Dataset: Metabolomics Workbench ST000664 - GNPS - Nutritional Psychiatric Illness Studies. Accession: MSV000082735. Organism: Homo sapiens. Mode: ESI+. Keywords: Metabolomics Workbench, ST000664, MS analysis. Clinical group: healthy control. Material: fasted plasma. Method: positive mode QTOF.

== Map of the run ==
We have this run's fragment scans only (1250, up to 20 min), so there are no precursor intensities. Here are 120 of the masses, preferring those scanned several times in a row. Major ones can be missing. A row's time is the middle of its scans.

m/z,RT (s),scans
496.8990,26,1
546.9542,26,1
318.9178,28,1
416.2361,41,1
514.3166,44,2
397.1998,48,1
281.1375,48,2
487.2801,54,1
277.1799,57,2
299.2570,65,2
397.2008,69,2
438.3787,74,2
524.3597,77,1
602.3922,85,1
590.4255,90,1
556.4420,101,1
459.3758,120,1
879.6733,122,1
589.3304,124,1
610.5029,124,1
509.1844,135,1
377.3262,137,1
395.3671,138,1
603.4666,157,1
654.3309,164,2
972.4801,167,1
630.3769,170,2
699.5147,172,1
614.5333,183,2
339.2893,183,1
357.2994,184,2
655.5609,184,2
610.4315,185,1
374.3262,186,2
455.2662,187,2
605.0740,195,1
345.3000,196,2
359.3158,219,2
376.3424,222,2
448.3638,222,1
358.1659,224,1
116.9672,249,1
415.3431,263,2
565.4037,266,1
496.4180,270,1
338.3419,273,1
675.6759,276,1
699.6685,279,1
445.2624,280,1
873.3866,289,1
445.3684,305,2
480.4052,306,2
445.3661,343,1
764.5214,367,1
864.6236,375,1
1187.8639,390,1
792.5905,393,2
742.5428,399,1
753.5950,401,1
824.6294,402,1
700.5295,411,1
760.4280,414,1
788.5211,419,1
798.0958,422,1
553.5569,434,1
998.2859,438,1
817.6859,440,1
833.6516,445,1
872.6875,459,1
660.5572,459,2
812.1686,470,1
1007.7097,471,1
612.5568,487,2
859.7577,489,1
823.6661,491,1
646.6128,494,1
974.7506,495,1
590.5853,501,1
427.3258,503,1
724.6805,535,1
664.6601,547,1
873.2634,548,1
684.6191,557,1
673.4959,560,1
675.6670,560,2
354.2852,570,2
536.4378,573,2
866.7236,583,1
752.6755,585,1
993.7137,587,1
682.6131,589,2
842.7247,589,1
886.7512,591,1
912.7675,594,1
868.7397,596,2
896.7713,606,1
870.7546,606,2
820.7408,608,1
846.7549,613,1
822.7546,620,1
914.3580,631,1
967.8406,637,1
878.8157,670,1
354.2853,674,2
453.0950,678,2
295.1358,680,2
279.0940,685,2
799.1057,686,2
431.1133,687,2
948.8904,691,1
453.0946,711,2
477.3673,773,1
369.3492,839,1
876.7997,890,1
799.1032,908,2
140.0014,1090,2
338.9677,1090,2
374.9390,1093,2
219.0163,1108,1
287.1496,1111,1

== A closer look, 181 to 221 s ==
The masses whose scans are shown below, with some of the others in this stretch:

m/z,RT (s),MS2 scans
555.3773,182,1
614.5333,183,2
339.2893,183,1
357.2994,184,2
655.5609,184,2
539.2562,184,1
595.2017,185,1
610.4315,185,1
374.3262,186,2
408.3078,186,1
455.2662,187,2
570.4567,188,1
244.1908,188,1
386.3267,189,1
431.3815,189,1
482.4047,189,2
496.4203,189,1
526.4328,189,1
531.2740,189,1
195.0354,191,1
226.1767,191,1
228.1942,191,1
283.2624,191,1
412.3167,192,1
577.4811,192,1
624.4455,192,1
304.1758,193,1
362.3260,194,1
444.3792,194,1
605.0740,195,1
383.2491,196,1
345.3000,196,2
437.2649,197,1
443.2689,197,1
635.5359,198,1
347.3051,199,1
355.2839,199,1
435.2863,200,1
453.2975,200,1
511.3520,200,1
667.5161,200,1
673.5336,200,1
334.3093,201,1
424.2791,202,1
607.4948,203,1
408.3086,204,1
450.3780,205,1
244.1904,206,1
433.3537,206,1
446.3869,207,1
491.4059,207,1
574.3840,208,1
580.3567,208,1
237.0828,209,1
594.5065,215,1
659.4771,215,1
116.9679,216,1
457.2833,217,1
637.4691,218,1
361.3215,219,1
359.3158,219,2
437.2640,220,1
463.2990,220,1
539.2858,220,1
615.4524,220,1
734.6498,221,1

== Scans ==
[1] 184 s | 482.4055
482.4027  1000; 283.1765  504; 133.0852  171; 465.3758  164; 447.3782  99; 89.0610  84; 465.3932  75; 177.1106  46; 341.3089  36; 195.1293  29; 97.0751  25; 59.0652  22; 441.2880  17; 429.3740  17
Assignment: Likely formula C25H52O7 ([M+NH4]+, ion C25H56NO7+). A better scan would help confirm this.
Assigned peaks: 283.1765 = C12H27O7+; 482.4027 = C25H56NO7+ precursor
Structure candidates for C25H52O7 [M+NH4]+, most likely first: CCCCCCCCCCCCCOCCOCCOCCOCCOCCOCCO 21%; CCCCCCCCCCCC(C)OCCOCCOCCOCCOCCOCCO (in silico) 7%; none of these 72%

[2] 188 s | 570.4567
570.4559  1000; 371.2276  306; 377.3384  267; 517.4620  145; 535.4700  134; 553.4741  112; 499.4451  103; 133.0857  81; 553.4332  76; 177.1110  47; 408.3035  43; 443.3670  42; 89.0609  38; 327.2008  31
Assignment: Losses from the precursor: NH3 to 553.4332. Fragments with one fitting formula: 89.0609 C4H9O2+. No confident formula. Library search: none.

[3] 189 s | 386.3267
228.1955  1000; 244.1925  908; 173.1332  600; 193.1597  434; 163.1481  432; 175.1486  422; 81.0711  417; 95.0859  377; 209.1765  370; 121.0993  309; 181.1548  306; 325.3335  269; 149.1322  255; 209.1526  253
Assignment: Ion formula probably C22H44NO4+. A better scan would help confirm this.
Assigned peaks: 95.0859 = C7H11+; 149.1322 = C11H17+; 163.1481 = C12H19+; 173.1332 = C13H17+; 175.1486 = C13H19+; 193.1597 = C13H21O+; 209.1526 = C13H21O2+; 228.1955 = C13H26NO2+; 244.1925 = C13H26NO3+

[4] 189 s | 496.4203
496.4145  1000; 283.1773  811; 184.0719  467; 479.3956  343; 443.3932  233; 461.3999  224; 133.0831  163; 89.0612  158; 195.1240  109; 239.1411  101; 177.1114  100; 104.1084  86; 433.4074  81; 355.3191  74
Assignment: Losses from the precursor: NH3 to 479.3956. No confident formula. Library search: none.

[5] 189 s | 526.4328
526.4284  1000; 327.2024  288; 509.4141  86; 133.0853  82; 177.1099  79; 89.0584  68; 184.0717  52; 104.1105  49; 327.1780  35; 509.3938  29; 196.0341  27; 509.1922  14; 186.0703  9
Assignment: Likely formula C27H56O8 ([M+NH4]+, ion C27H60NO8+). A better scan would help confirm this.
Assigned peaks: 327.2024 = C14H31O8+; 526.4284 = C27H60NO8+ precursor
Structure candidates for C27H56O8 [M+NH4]+, most likely first: CCCCCCCCCCCCCOCCOCCOCCOCCOCCOCCOCCO 10%; CCCCCCCCCCCC(C)OCCOCCOCCOCCOCCOCCOCCO (in silico) 9%; CC(C)CCCCCCCCCCOCCOCCOCCOCCOCCOCCOCCO 4%; CCCCC(CCCC)(CCCC)OCCOCCOCCOCCOCCOCCOCCO 4%; none of these 73%

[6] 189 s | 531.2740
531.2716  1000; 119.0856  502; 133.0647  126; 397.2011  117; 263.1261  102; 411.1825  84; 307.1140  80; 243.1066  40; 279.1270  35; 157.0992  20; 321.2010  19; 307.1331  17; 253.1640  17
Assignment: Fragments with one fitting formula: 119.0856 C9H11+. Formula candidates: C28H44NaO6S+, score 0.12. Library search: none.

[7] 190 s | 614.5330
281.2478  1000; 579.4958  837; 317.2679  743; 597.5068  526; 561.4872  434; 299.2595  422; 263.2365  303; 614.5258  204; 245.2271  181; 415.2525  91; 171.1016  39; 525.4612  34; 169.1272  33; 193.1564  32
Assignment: Likely formula C36H68O6 ([M+NH4]+, ion C36H72NO6+).
Assigned peaks: 245.2271 = C18H29+; 263.2365 = C18H31O+; 281.2478 = C18H33O2+; 299.2595 = C18H35O3+; 317.2679 = C18H37O4+; 561.4872 = C36H65O4+ (loss of 2 H2O + NH3); 579.4958 = C36H67O5+ (loss of H2O + NH3); 597.5068 = C36H69O6+ (loss of NH3)

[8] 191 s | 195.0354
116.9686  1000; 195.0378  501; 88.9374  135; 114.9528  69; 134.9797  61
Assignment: Reads as inorganic or metal-containing ion.

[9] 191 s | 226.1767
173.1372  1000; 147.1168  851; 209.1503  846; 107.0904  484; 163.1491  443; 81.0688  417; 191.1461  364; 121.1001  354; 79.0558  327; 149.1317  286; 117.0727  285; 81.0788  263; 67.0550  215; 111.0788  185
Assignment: Losses from the precursor: NH3 to 209.1503. No confident formula. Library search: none.

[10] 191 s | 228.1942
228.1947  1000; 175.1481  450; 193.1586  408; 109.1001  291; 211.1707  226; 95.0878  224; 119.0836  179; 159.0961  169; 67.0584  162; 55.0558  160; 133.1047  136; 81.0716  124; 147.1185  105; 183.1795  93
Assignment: The ion is C13H26NO2+. A better scan would help confirm this.

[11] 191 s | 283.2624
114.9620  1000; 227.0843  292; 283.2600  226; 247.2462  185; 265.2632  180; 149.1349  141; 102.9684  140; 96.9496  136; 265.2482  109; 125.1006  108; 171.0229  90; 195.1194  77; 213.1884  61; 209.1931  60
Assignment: Ion formula probably C18H35O2+. This ion alone may not settle the call. Some main peaks are unassigned, so the spectrum may be mixed.

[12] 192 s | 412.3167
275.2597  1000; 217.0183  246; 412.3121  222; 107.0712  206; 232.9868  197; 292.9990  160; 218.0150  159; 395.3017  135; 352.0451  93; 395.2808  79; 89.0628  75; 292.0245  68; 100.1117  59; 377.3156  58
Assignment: Fragments with one fitting formula: 107.0712 C4H11O3+, 100.1117 C6H14N+. No confident formula. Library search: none.

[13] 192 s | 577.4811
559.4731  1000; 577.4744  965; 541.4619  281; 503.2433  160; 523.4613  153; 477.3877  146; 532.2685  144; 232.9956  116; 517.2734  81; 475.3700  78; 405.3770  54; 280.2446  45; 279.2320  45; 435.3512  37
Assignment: Losses from the precursor: H2O to 559.4731, 2 H2O to 541.4619. No confident formula. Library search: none.

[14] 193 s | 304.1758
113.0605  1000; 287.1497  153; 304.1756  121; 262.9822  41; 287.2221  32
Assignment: [M+NH4]+ of C14H22O6, probably C=C(C)C(=O)OCCOCCOCCOC(=O)C(=C)C. Likely class: Carboxylic acids and derivatives.
Assigned peaks: 113.0605 = C6H9O2+; 287.1497 = C14H23O6+ (loss of NH3); 304.1756 = C14H26NO6+ precursor
Structure candidates for C14H22O6 [M+NH4]+, most likely first: C=C(C)C(=O)OCCOCCOCCOC(=O)C(=C)C 79%; none of these 21%

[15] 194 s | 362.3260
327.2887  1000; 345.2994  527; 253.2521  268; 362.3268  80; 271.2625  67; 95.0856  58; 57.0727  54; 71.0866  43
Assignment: Likely the lipid MG 17:0 (C20H40O4, [M+NH4]+).
Assigned peaks: 71.0866 = C5H11+; 95.0856 = C7H11+; 253.2521 = C17H33O+; 271.2625 = C17H35O2+ (loss of C3H9NO2); 327.2887 = C20H39O3+ (loss of H2O + NH3); 345.2994 = C20H41O4+ (loss of NH3); 362.3268 = C20H44NO4+ precursor

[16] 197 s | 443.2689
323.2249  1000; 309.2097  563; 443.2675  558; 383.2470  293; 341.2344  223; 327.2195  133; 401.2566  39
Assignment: Losses from the precursor: C2H4O2 to 383.2470. Formula candidates: C20H45O6P2+, score 0.12. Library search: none.

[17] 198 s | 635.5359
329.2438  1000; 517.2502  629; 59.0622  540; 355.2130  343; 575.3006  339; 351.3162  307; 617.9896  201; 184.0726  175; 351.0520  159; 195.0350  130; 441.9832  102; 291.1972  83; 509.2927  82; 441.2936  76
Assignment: Ion formula probably C38H71N2O5+. This ion alone may not settle the call.

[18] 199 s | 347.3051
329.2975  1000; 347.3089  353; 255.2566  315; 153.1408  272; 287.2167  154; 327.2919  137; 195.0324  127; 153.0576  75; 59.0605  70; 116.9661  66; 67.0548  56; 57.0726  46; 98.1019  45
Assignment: Formula candidates: C22H39N2O+, score 0.91. Top candidate: [M+H]+ of C22H38N2O. Under C22H39N2O+: assigned product ions: 329.2975 C22H37N2+, 67.0548 C5H7+, 59.0605 C2H7N2+. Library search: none.

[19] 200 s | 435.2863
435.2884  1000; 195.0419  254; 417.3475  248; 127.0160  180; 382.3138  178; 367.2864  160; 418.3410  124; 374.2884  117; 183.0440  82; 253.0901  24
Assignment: Ion formula probably C22H44O6P+. This ion alone may not settle the call.

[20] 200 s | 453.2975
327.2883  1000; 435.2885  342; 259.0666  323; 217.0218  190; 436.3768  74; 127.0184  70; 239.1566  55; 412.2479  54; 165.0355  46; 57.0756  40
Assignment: Likely formula C22H45O7P ([M+H]+, ion C22H46O7P+).
Assigned peaks: 327.2883 = C20H39O3+; 435.2885 = C22H44O6P+ (loss of H2O)
Structure candidates for C22H45O7P [M+H]+, most likely first: CCCCCCCCCCCCCCCCC(=O)OCC(O)COP(=O)(OC)OC (in silico) 16%; none of these 84%

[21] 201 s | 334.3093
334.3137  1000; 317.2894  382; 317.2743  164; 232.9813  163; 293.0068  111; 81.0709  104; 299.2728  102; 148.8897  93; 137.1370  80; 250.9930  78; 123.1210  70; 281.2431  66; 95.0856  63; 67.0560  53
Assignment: Losses from the precursor: H2O + NH3 to 299.2728. Fragments with one fitting formula: 95.0856 C7H11+, 81.0709 C6H9+. No confident formula. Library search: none.

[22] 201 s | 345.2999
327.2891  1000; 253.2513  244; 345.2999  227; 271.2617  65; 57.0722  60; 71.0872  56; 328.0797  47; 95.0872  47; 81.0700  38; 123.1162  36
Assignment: Elutes with scan 15, and the two masses fit one molecule, C20H40O4, as [M+NH4]+ there and [M+H]+ here. Tentatively the lipid MG 17:0 (C20H40O4, [M+H]+).
Assigned peaks: 253.2513 = C17H33O+ (loss of C3H8O3); 271.2617 = C17H35O2+ (loss of C3H6O2); 327.2891 = C20H39O3+ (loss of H2O); 345.2999 = C20H41O4+ precursor

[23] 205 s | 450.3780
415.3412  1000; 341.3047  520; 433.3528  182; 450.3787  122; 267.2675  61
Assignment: Tentatively 3-(2,3-Dihydroxypropoxy)-2-hydroxypropyl stearate, CCCCCCCCCCCCCCCCCC(=O)OCC(O)COCC(O)CO or a related isomer (C24H48O6, [M+NH4]+). Likely class: Glycerolipids.
Assigned peaks: 341.3047 = C21H41O3+; 415.3412 = C24H47O5+ (loss of H2O + NH3); 433.3528 = C24H49O6+ (loss of NH3); 450.3787 = C24H52NO6+ precursor

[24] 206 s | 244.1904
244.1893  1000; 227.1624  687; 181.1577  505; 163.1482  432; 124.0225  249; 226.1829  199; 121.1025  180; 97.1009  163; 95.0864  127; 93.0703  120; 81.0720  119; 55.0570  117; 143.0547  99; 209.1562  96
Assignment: The ion is C13H26NO3+. A better scan would help confirm this.

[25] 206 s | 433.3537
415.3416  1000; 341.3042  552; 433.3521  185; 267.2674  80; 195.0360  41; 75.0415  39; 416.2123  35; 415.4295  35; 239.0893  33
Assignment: Appears at about the same time as scan 23, and together they fit one molecule, C24H48O6, as [M+NH4]+ there and [M+H]+ here. Tentatively 3-(2,3-Dihydroxypropoxy)-2-hydroxypropyl stearate, CCCCCCCCCCCCCCCCCC(=O)OCC(O)COCC(O)CO or a related isomer (C24H48O6, [M+H]+).
Assigned peaks: 267.2674 = C18H35O+; 341.3042 = C21H41O3+ (loss of C3H8O3); 415.3416 = C24H47O5+ (loss of H2O); 433.3521 = C24H49O6+ precursor

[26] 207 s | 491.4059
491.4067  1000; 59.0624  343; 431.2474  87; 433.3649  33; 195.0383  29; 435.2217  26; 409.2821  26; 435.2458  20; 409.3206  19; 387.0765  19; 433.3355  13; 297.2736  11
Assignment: The ion is C26H55N2O6+. This ion alone may not settle the call.

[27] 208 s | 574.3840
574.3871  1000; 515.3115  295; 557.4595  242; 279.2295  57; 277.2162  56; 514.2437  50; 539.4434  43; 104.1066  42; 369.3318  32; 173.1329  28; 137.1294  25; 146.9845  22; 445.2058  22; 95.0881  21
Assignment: Likely formula C28H58NO7P ([M+Na]+, ion C28H58NNaO7P+). Likely class: Glycerophospholipids.
Assigned peaks: 104.1066 = C5H14NO+; 146.9845 = C4H4O4P+; 173.1329 = C13H17+; 277.2162 = C18H29O2+; 279.2295 = C16H32NaO2+; 515.3115 = C25H49NaO7P+ (loss of C3H9N); 574.3871 = C28H58NNaO7P+ precursor

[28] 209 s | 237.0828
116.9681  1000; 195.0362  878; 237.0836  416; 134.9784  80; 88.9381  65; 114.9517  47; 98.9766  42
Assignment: Reads as inorganic or metal-containing ion.

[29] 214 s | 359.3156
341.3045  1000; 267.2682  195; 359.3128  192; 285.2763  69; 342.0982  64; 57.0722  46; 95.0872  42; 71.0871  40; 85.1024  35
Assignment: Tentatively the lipid MG 18:0 (C21H42O4, [M+H]+). This ion alone may not settle the call.
Assigned peaks: 267.2682 = C18H35O+ (loss of C3H8O3); 341.3045 = C21H41O3+ (loss of H2O); 359.3128 = C21H43O4+ precursor

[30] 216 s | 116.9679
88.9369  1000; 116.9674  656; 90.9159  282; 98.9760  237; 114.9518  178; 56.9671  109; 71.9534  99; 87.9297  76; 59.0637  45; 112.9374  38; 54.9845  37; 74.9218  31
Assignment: Reads as inorganic or metal-containing ion.

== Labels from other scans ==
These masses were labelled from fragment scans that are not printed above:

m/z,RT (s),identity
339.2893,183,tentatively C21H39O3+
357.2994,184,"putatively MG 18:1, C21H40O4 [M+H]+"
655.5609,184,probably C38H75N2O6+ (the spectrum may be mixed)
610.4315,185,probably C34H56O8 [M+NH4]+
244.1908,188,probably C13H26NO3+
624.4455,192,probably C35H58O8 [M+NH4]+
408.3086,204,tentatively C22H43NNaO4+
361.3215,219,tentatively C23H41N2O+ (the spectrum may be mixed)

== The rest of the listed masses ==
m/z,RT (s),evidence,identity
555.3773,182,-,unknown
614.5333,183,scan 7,probably C36H68O6 [M+NH4]+
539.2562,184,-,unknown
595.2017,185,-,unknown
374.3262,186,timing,probably [M+NH4]+ of the molecule that gives 357.2994 (putatively MG 18:1)
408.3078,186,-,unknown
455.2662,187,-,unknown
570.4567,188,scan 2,unknown
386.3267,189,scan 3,tentatively C22H44NO4+
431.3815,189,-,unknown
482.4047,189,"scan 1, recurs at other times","probably C25H52O7 [M+NH4]+ (perhaps background, or a peak's tail)"
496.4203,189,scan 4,unknown
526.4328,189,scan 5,probably C27H56O8 [M+NH4]+
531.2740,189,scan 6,unknown
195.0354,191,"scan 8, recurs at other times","probably an inorganic or metal-containing ion (perhaps background, or a peak's tail)"
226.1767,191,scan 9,unknown
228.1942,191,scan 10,probably C13H26NO2+
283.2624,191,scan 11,tentatively C18H35O2+ (the spectrum may be mixed)
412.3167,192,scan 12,unknown
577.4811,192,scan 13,unknown
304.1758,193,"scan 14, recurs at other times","likely C=C(C)C(=O)OCCOCCOCCOC(=O)C(=C)C, C14H22O6 [M+NH4]+, usually a lab contaminant (perhaps background, or a peak's tail)"
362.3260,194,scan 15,"likely MG 17:0, C20H40O4 [M+NH4]+"
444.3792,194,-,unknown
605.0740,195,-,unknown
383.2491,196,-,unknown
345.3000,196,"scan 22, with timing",probably [M+H]+ of the molecule that gives 362.3260 (likely MG 17:0)
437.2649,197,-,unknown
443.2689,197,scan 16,unknown
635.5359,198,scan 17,tentatively C38H71N2O5+
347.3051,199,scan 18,unknown
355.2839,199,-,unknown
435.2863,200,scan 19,tentatively C22H44O6P+
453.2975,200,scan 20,probably C22H45O7P [M+H]+
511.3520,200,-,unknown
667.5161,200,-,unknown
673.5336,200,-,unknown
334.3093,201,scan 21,unknown
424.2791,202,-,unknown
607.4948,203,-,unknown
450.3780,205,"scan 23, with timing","probably [M+NH4]+ of the molecule that gives 433.3537 (C24H48O6), usually a lab contaminant"
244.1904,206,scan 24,probably C13H26NO3+
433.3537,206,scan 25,"tentatively 3-(2,3-Dihydroxypropoxy)-2-hydroxypropyl stearate or an isomer, C24H48O6 [M+H]+, usually a lab contaminant"
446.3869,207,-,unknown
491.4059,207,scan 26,probably C26H55N2O6+
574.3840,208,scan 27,probably C28H58NO7P [M+Na]+
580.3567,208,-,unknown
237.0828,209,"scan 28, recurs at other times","probably an inorganic or metal-containing ion (perhaps background, or a peak's tail)"
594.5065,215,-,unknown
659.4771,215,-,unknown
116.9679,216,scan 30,probably an inorganic or metal-containing ion
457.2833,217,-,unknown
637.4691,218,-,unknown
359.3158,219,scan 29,"tentatively MG 18:0, C21H42O4 [M+H]+"
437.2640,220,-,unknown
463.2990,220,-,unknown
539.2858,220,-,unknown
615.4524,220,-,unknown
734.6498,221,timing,probably [2M+NH4]+ of the molecule that gives 359.3158 (tentatively MG 18:0)

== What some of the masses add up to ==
- At 184 s, 2 masses probably come from one molecule, putatively MG 18:1 (C21H40O4): 357.2994 [M+H]+ and 374.3262 [M+NH4]+.
- At 194 s, 2 masses probably come from one molecule, likely MG 17:0 (C20H40O4): 362.3260 [M+NH4]+ and 345.3000 [M+H]+.
- At 206 s, 2 masses probably come from one molecule, tentatively 3-(2,3-Dihydroxypropoxy)-2-hydroxypropyl stearate or an isomer (C24H48O6), usually a lab contaminant: 433.3537 [M+H]+ and 450.3780 [M+NH4]+.
- At 219 s, 2 masses probably come from one molecule, tentatively MG 18:0 (C21H42O4): 359.3158 [M+H]+ and 734.6498 [2M+NH4]+.